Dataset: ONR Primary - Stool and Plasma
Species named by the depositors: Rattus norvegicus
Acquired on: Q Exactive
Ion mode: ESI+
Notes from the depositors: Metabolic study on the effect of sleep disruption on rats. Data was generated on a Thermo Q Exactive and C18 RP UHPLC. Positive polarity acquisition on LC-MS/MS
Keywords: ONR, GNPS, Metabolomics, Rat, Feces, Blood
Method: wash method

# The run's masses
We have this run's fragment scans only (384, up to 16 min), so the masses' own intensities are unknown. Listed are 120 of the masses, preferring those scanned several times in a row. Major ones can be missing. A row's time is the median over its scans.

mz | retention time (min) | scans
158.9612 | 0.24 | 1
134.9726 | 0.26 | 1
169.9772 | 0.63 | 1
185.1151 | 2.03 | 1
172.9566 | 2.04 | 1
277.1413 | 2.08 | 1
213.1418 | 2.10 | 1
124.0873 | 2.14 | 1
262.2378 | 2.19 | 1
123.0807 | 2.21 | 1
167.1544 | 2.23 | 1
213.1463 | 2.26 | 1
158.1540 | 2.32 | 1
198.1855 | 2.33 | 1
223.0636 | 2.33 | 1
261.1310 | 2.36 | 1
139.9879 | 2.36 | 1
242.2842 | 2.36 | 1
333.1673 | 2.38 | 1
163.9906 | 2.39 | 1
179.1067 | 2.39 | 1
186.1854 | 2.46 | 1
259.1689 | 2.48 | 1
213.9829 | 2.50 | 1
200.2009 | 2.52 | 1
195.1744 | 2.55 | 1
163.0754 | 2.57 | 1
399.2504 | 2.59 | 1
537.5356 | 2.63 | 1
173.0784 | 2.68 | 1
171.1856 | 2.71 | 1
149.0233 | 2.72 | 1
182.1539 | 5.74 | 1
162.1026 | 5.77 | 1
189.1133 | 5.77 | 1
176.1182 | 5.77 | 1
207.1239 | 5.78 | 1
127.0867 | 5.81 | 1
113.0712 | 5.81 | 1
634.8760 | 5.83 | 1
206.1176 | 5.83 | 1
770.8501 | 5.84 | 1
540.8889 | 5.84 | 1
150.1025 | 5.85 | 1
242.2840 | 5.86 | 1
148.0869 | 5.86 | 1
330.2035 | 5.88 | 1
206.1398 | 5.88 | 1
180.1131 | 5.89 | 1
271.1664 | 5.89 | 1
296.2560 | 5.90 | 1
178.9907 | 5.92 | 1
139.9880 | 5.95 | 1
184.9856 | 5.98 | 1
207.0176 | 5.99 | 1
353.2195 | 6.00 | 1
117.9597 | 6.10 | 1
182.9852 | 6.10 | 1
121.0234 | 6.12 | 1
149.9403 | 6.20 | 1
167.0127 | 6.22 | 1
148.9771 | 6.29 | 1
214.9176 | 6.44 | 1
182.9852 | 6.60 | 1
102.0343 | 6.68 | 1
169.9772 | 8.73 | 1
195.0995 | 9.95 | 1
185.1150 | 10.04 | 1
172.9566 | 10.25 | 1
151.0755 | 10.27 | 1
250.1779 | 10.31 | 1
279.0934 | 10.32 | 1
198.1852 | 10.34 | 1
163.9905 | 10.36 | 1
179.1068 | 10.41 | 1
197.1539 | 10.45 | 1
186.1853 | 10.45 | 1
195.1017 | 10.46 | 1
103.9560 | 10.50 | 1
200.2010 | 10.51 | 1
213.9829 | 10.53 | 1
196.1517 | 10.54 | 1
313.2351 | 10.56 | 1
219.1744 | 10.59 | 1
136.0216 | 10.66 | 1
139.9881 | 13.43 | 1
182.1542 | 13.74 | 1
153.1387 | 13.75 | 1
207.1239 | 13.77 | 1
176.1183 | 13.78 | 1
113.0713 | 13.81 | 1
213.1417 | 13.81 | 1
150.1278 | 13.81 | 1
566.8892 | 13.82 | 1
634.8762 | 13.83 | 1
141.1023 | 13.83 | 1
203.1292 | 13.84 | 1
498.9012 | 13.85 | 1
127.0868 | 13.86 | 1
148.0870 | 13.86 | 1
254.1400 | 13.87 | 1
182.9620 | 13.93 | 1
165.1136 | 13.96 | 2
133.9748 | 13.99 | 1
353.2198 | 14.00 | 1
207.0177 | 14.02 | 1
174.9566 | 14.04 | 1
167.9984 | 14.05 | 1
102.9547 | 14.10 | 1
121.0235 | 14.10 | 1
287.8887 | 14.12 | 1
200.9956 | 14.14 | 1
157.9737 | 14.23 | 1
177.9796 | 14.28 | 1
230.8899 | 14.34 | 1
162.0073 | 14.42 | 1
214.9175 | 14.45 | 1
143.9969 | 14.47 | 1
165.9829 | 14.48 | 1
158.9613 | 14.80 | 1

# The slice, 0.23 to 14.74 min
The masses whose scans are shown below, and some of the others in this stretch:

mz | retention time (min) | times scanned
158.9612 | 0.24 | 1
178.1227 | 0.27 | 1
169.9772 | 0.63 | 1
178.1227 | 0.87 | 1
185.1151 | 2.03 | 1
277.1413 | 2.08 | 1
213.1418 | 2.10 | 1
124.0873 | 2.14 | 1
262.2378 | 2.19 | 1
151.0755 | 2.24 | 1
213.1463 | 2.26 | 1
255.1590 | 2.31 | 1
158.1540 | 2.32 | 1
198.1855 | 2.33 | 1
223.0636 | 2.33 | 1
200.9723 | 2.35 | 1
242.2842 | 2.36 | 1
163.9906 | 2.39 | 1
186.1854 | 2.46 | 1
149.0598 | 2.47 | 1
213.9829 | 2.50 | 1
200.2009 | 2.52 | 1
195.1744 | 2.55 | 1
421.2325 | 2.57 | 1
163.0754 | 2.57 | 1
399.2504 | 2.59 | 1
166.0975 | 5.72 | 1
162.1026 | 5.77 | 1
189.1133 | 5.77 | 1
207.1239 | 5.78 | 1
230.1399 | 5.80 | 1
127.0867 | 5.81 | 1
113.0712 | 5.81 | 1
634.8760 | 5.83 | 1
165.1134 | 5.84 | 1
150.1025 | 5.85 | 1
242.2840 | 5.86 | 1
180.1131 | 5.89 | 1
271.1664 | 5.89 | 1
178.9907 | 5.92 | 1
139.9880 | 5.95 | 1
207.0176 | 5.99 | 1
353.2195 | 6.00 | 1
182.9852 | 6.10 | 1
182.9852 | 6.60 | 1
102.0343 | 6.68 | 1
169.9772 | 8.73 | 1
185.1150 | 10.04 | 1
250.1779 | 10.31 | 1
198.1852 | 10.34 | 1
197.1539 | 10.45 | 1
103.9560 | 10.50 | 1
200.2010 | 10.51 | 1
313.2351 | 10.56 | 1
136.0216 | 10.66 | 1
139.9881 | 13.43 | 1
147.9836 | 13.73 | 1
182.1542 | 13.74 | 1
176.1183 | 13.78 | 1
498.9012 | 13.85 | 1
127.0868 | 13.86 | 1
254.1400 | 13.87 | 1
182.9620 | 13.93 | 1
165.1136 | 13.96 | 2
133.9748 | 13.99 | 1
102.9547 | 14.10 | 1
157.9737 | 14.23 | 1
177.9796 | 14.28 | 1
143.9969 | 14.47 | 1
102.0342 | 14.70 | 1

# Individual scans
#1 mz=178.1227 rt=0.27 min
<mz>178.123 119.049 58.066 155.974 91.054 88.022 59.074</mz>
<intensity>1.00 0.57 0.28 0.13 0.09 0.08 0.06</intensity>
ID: Ion formula C11H16NO+; adduct and structure open.
Structure candidates for C11H16NO [M]+, most likely first:
(3-formylphenyl)methyl-trimethylazanium, C[N+](C)(C)Cc1cccc(C=O)c1, p=0.18
(2-formylphenyl)methyl-trimethylazanium, C[N+](C)(C)Cc1ccccc1C=O, p=0.18
trimethyl(phenacyl)azanium, C[N+](C)(C)CC(=O)c1ccccc1, p=0.16
(4-formylphenyl)methyl-trimethylazanium, C[N+](C)(C)Cc1ccc(C=O)cc1, p=0.04
other, p=0.44
Peak assignments:
178.123 C11H16NO+ (precursor)
119.049 C8H7O+ (C3H9N lost)
91.054 C7H7+ (C4H9NO lost)
58.066 C3H8N+

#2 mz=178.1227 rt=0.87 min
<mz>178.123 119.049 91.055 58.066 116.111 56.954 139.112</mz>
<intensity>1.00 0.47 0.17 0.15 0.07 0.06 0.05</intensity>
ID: Ion formula C11H16NO+; adduct and structure open.
Structure candidates for C11H16NO [M]+, most likely first:
(3-formylphenyl)methyl-trimethylazanium, C[N+](C)(C)Cc1cccc(C=O)c1, p=0.17
(2-formylphenyl)methyl-trimethylazanium, C[N+](C)(C)Cc1ccccc1C=O, p=0.17
trimethyl(phenacyl)azanium, C[N+](C)(C)CC(=O)c1ccccc1, p=0.16
(4-formylphenyl)methyl-trimethylazanium, C[N+](C)(C)Cc1ccc(C=O)cc1, p=0.04
other, p=0.46
Peak assignments:
178.123 C11H16NO+ (precursor)
139.112 C9H15O+ (C2HN lost)
119.049 C8H7O+ (C3H9N lost)
91.055 C7H7+ (C4H9NO lost)
58.066 C3H8N+

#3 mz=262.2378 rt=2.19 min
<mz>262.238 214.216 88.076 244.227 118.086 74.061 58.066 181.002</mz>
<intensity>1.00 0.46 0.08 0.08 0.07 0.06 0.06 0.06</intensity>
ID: C14H32NO3+; most likely C14H31NO3 as [M+H]+. No structure assigned.
Structure candidates for C14H31NO3 [M+H]+, most likely first:
N,N-bis(2-hydroxyethyl)decan-1-amine oxide, CCCCCCCCCC[N+]([O-])(CCO)CCO, p=0.35
other, p=0.65
Peak assignments:
262.238 C14H32NO3+ (precursor)
244.227 C14H30NO2+ (H2O lost)
214.216 C13H28NO+ (CH4O2 lost)
118.086 C5H12NO2+
88.076 C4H10NO+
74.061 C3H8NO+
58.066 C3H8N+

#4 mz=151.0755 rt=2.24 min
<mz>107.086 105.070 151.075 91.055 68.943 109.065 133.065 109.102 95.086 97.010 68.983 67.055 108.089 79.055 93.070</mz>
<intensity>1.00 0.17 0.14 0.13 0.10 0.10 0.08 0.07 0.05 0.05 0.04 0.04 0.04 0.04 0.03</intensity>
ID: C9H11O2+; most likely C9H10O2 as [M+H]+. No structure assigned. Class: Benzene and substituted derivatives.
Structure candidates for C9H10O2 [M+H]+, most likely first:
3,4-Dimethylbenzoic acid, Cc1ccc(C(=O)O)cc1C, p=0.11
Hydrocinnamic acid, O=C(O)CCc1ccccc1, p=0.09
3,5-dimethylbenzoic acid, Cc1cc(C)cc(C(=O)O)c1, p=0.08
2,3-dimethylbenzoic acid, Cc1cccc(C(=O)O)c1C, p=0.07
2,4-dimethylbenzoic acid, Cc1ccc(C(=O)O)c(C)c1, p=0.05
other, p=0.60
Peak assignments:
151.075 C9H11O2+ (precursor)
133.065 C9H9O+ (H2O lost)
109.065 C7H9O+ (C2H2O lost)
107.086 C8H11+ (CO2 lost)
105.070 C8H9+ (CH2O2 lost)
95.086 C7H11+ (C2O2 lost)
91.055 C7H7+ (C2H4O2 lost)

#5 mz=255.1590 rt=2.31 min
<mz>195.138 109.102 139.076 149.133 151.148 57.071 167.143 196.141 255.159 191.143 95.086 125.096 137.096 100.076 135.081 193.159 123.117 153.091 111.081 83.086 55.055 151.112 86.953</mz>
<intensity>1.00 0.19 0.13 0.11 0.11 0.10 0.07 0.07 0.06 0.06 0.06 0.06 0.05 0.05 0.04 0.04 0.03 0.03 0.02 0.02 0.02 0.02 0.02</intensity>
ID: C14H23O4+; most likely C14H22O4 as [M+H]+. No structure assigned.
Peak assignments:
255.159 C14H23O4+ (precursor)
195.138 C12H19O2+ (C2H4O2 lost)
191.143 C13H19O+ (CH2O2 + H2O lost)
167.143 C11H19O+ (C3H4O3 lost)
151.148 C11H19+
149.133 C11H17+
139.076 C8H11O2+
137.096 C9H13O+
125.096 C8H13O+
109.102 C8H13+
95.086 C7H11+
57.071 C4H9+

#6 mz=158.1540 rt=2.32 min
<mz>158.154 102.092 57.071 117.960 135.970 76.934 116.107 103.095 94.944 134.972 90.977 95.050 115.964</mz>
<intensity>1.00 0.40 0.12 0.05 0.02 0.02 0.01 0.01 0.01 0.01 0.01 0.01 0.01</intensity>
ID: C9H20NO+; most likely C9H19NO as [M+H]+. No structure assigned.
Peak assignments:
158.154 C9H20NO+ (precursor)
102.092 C5H12NO+ (C4H8 lost)
57.071 C4H9+

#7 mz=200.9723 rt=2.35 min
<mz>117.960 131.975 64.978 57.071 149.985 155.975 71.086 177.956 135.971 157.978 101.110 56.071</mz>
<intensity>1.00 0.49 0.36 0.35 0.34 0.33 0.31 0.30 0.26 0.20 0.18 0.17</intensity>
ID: Likely inorganic or metal-containing ion.

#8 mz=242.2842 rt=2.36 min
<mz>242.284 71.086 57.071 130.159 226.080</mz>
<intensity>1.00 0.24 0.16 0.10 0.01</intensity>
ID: Ion formula C16H36N+; adduct and structure open.
Peak assignments:
242.284 C16H36N+ (precursor)
130.159 C8H20N+
71.086 C5H11+
57.071 C4H9+

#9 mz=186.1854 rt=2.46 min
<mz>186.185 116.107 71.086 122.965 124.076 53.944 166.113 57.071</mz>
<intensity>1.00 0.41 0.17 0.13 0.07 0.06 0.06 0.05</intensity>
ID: C11H24NO+; most likely C11H23NO as [M+H]+. No structure assigned.
Structure candidates for C11H23NO [M+H]+, most likely first:
CCC(C)CNC(=O)C(C)C(C)C (in silico), p=0.15
3-methyl-N-(2-methylbutyl)pentanamide, CCC(C)CNC(=O)CC(C)CC, p=0.06
2,3-dimethyl-N-(3-methylbutyl)butanamide, CC(C)CCNC(=O)C(C)C(C)C, p=0.03
N-[(2S)-2-methylbutyl]hexanamide, CCCCCC(=O)NCC(C)CC, p=0.03
other, p=0.73
Peak assignments:
186.185 C11H24NO+ (precursor)
116.107 C6H14NO+ (C5H10 lost)
71.086 C5H11+
57.071 C4H9+

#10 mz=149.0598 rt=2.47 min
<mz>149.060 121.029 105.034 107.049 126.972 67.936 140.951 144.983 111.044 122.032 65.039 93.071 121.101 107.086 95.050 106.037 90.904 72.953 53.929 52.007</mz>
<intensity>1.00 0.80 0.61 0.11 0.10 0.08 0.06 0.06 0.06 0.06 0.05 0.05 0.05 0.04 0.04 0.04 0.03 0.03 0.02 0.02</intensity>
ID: Ion formula C9H9O2+; adduct and structure open.
Peak assignments:
149.060 C9H9O2+ (precursor)
121.029 C7H5O2+ (C2H4 lost)
111.044 C6H7O2+ (C3H2 lost)
107.049 C7H7O+ (C2H2O lost)
105.034 C7H5O+ (C2H4O lost)
95.050 C6H7O+ (C3H2O lost)
93.071 C7H9+ (C2O2 lost)
65.039 C5H5+ (C4H4O2 lost)

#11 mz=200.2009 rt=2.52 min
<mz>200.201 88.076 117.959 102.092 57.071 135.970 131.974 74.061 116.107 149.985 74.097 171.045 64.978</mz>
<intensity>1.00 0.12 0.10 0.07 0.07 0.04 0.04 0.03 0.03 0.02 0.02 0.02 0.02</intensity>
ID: C12H26NO+; most likely C12H25NO as [M+H]+. No structure assigned. Class: Fatty Acyls.
Structure candidates for C12H25NO [M+H]+, most likely first:
N,N-diethyloctanamide, CCCCCCCC(=O)N(CC)CC, p=0.09
Dodecanamide, CCCCCCCCCCCC(N)=O, p=0.07
other, p=0.84
Peak assignments:
200.201 C12H26NO+ (precursor)
116.107 C6H14NO+ (C6H12 lost)
102.092 C5H12NO+ (C7H14 lost)
88.076 C4H10NO+
74.097 C4H12N+
74.061 C3H8NO+
57.071 C4H9+

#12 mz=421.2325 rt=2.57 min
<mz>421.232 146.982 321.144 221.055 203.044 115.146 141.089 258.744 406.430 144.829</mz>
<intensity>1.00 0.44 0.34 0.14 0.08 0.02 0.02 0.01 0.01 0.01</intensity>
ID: C18H39NaO7P+; most likely C18H39O7P as [M+Na]+. No structure assigned. Class: Organic phosphoric acids and derivatives.
Peak assignments:
421.232 C18H39NaO7P+ (precursor)
321.144 C12H27NaO6P+
221.055 C6H15NaO5P+
146.982 C2H5NaO4P+

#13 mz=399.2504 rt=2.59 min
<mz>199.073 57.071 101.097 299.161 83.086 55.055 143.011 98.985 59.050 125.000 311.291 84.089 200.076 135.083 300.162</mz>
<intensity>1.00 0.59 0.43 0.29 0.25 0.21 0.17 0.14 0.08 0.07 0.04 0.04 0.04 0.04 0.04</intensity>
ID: Appears at about the same time as scan 12, and the two masses fit one molecule, C18H39O7P, as [M+Na]+ there and [M+H]+ here. Tentatively Tri(butoxyethyl)phosphate, CCCCOCCOP(=O)(OCCOCCCC)OCCOCCCC (C18H39O7P, [M+H]+). Class: Organic phosphoric acids and derivatives.
Structure candidates for C18H39O7P [M+H]+, most likely first:
Tri(butoxyethyl)phosphate, CCCCOCCOP(=O)(OCCOCCCC)OCCOCCCC, p=0.57
other, p=0.43
Peak assignments:
299.161 C12H28O6P+
199.073 C6H16O5P+
143.011 C2H8O5P+
125.000 C2H6O4P+
101.097 C6H13O+
98.985 H4O4P+
83.086 C6H11+
59.050 C3H7O+
57.071 C4H9+
55.055 C4H7+

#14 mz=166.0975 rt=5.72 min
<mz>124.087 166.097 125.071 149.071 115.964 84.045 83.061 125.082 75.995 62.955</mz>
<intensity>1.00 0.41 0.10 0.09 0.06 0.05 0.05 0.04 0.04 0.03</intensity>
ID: Ion formula C8H12N3O+; adduct and structure open. Class: Organonitrogen compounds.
Peak assignments:
166.097 C8H12N3O+ (precursor)
149.071 C8H9N2O+ (NH3 lost)
125.071 C6H9N2O+ (C2H3N lost)
124.087 C6H10N3+ (C2H2O lost)
84.045 C4H6NO+ (C4H6N2 lost)
83.061 C4H7N2+ (C4H5NO lost)

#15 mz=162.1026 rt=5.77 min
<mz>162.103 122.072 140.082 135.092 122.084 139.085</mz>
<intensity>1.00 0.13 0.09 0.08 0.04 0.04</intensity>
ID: C9H12N3+; most likely C9H11N3 as [M+H]+. No structure assigned.
Peak assignments:
162.103 C9H12N3+ (precursor)
135.092 C8H11N2+ (HCN lost)
122.084 C7H10N2+•
122.072 C6H8N3+ (C3H4 lost)

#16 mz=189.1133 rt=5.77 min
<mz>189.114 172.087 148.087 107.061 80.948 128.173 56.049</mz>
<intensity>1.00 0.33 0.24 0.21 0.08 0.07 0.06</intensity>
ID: Ion formula C10H13N4+; adduct and structure open.
Peak assignments:
189.114 C10H13N4+ (precursor)
172.087 C10H10N3+ (NH3 lost)
148.087 C8H10N3+ (C2H3N lost)
107.061 C6H7N2+ (C4H6N2 lost)
56.049 C3H6N+

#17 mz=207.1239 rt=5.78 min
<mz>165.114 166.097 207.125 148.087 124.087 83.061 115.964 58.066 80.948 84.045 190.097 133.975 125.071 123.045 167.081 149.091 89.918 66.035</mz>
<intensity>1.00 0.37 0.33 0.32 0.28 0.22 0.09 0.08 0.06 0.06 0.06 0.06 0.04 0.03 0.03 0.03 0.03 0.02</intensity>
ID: Ion formula C10H15N4O+; adduct and structure open.
Peak assignments:
207.125 C10H15N4O+ (precursor)
190.097 C10H12N3O+ (NH3 lost)
166.097 C8H12N3O+ (C2H3N lost)
165.114 C8H13N4+ (C2H2O lost)
148.087 C8H10N3+ (C2H5NO lost)
125.071 C6H9N2O+ (C4H6N2 lost)
124.087 C6H10N3+ (C4H5NO lost)
84.045 C4H6NO+
83.061 C4H7N2+
58.066 C3H8N+

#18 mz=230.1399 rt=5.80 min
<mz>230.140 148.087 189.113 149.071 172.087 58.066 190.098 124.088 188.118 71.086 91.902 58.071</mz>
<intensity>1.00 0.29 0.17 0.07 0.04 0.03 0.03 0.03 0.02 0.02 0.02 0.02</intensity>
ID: Tentative composition C12H16N5+.
Peak assignments:
230.140 C12H16N5+ (precursor)
189.113 C10H13N4+ (C2H3N lost)
188.118 C11H14N3+ (CH2N2 lost)
172.087 C10H10N3+ (C2H6N2 lost)
148.087 C8H10N3+ (C4H6N2 lost)
124.088 C6H10N3+
71.086 C5H11+
58.066 C3H8N+

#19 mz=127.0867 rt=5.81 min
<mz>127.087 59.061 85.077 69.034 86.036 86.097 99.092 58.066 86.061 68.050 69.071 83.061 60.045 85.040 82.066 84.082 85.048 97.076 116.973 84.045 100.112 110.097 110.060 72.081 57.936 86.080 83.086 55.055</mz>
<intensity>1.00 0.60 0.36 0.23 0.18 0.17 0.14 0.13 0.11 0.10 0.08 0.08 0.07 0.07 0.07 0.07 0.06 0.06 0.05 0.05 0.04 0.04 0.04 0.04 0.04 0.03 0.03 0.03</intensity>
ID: C6H11N2O+; most likely C6H10N2O as [M+H]+. No structure assigned.
Structure candidates for C6H10N2O [M+H]+, most likely first:
2,4-dimethyl-4,5-dihydro-1H-pyrimidin-6-one, CC1=NC(C)CC(=O)N1, p=0.13
2-methyl-1,4,5,6-tetrahydro-1,3-diazepin-7-one, CC1=NCCCC(=O)N1, p=0.06
other, p=0.81
Peak assignments:
127.087 C6H11N2O+ (precursor)
110.060 C6H8NO+ (NH3 lost)
99.092 C5H11N2+ (CO lost)
97.076 C5H9N2+ (CH2O lost)
86.061 C4H8NO+ (C2H3N lost)
85.077 C4H9N2+ (C2H2O lost)
85.040 C3H5N2O+ (C3H6 lost)
84.082 C5H10N+ (HNCO lost)
84.045 C4H6NO+ (C2H5N lost)
83.061 C4H7N2+ (C2H4O lost)
82.066 C5H8N+ (CH3NO lost)
72.081 C4H10N+ (C2HNO lost)
69.071 C5H9+ (CH2N2O lost)
69.034 C4H5O+ (C2H6N2 lost)
68.050 C4H6N+ (C2H5NO lost)
60.045 C2H6NO+ (C4H5N lost)
59.061 C2H7N2+ (C4H4O lost)
58.066 C3H8N+ (C3H3NO lost)
55.055 C4H7+ (C2H4N2O lost)

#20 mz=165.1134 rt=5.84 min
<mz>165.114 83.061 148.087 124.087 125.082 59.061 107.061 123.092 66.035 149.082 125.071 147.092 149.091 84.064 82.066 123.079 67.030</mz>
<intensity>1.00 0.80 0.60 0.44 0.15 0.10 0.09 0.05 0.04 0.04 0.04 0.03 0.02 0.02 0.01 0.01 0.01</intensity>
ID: Ion formula C8H13N4+; adduct and structure open.
Peak assignments:
165.114 C8H13N4+ (precursor)
149.082 C7H9N4+ (CH4 lost)
148.087 C8H10N3+ (NH3 lost)
125.082 C5H9N4+ (C3H4 lost)
124.087 C6H10N3+ (C2H3N lost)
123.092 C7H11N2+ (CH2N2 lost)
107.061 C6H7N2+ (C2H6N2 lost)
83.061 C4H7N2+ (C4H6N2 lost)
66.035 C4H4N+ (C4H9N3 lost)
59.061 C2H7N2+

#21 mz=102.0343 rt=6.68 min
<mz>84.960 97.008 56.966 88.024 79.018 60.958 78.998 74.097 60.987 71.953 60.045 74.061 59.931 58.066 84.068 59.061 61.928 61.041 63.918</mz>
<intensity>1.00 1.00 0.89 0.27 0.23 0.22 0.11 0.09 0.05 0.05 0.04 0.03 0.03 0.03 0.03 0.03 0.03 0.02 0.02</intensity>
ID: Not annotated.

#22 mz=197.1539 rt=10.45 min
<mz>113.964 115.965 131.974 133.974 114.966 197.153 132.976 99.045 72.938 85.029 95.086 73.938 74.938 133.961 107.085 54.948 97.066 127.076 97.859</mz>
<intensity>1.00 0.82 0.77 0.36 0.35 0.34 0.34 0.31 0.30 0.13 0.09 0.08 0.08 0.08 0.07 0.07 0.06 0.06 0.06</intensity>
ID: Likely inorganic or metal-containing ion.

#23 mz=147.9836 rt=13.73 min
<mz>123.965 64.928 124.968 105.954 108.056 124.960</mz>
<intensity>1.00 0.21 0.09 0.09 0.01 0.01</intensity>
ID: Likely inorganic or metal-containing ion.

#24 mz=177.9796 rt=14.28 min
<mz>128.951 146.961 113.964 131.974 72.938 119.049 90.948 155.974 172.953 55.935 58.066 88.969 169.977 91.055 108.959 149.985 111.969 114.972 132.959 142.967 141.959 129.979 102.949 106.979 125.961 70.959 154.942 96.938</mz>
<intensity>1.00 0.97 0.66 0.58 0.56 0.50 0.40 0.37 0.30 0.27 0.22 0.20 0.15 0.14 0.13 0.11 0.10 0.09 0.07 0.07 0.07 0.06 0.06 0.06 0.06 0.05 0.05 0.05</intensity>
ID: Likely inorganic or metal-containing ion.

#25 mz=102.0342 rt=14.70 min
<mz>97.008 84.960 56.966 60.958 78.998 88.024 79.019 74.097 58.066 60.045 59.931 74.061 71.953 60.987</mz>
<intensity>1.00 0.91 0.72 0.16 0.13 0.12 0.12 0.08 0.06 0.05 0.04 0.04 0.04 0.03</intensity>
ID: Unassigned.

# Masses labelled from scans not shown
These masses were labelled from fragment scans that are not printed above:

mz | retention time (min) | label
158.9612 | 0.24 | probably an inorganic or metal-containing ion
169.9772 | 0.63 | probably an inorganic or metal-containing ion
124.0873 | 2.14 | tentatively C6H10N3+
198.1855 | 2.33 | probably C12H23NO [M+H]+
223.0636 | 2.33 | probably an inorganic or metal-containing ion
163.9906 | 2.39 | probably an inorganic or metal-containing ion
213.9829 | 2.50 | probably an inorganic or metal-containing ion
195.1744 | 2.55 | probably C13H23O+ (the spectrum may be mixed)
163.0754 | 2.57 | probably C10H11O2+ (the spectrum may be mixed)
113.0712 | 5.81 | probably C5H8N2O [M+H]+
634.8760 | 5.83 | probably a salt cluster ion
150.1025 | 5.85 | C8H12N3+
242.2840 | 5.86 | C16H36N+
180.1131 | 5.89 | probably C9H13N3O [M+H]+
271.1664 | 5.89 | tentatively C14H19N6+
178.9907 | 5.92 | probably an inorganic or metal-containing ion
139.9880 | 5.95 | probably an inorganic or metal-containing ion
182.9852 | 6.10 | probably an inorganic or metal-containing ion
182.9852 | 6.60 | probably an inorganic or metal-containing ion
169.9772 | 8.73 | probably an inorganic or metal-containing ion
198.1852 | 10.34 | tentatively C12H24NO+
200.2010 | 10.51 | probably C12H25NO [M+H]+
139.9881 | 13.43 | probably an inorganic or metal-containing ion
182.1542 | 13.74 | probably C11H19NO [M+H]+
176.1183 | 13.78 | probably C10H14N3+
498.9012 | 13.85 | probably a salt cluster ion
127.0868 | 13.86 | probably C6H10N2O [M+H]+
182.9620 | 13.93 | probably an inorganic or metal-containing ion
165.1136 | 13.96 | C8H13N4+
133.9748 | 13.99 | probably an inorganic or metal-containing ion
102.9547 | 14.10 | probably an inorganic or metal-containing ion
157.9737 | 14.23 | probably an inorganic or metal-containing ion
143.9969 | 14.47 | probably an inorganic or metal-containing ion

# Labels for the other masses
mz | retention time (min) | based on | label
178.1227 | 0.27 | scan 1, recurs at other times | C11H16NO+ (perhaps background, or a peak's tail)
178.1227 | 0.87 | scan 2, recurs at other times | C11H16NO+ (perhaps background, or a peak's tail)
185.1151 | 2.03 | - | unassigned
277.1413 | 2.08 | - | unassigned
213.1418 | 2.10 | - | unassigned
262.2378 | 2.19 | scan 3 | probably C14H31NO3 [M+H]+
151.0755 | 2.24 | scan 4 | probably C9H10O2 [M+H]+
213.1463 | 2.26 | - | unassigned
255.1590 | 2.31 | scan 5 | probably C14H22O4 [M+H]+
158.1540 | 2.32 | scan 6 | probably C9H19NO [M+H]+
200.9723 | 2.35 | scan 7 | probably an inorganic or metal-containing ion
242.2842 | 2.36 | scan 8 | C16H36N+
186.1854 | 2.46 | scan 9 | probably C11H23NO [M+H]+
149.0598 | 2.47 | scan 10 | C9H9O2+
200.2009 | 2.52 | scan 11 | probably C12H25NO [M+H]+
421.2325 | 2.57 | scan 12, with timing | probably [M+Na]+ of the molecule that gives 399.2504 (tentatively Tri(butoxyethyl)phosphate), usually a lab contaminant
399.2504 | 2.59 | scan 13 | tentatively Tri(butoxyethyl)phosphate, C18H39O7P [M+H]+, usually a lab contaminant
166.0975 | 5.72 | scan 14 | C8H12N3O+
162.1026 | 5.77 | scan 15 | probably C9H11N3 [M+H]+
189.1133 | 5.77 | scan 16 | C10H13N4+
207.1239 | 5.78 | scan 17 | C10H15N4O+
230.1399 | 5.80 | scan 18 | tentatively C12H16N5+
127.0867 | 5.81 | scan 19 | probably C6H10N2O [M+H]+
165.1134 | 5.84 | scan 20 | C8H13N4+
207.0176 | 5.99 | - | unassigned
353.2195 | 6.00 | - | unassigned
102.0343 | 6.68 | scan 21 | unassigned
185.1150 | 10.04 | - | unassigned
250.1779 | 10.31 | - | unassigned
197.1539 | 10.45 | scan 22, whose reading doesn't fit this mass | unassigned
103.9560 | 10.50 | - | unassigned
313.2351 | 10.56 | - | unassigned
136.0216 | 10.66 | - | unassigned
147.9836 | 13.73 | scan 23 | probably an inorganic or metal-containing ion
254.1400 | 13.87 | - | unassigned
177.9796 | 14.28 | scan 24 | probably an inorganic or metal-containing ion
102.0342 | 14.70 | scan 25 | unassigned

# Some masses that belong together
- At 2.59 min, 2 masses probably come from one molecule, tentatively Tri(butoxyethyl)phosphate (C18H39O7P), usually a lab contaminant: 399.2504 [M+H]+ and 421.2325 [M+Na]+.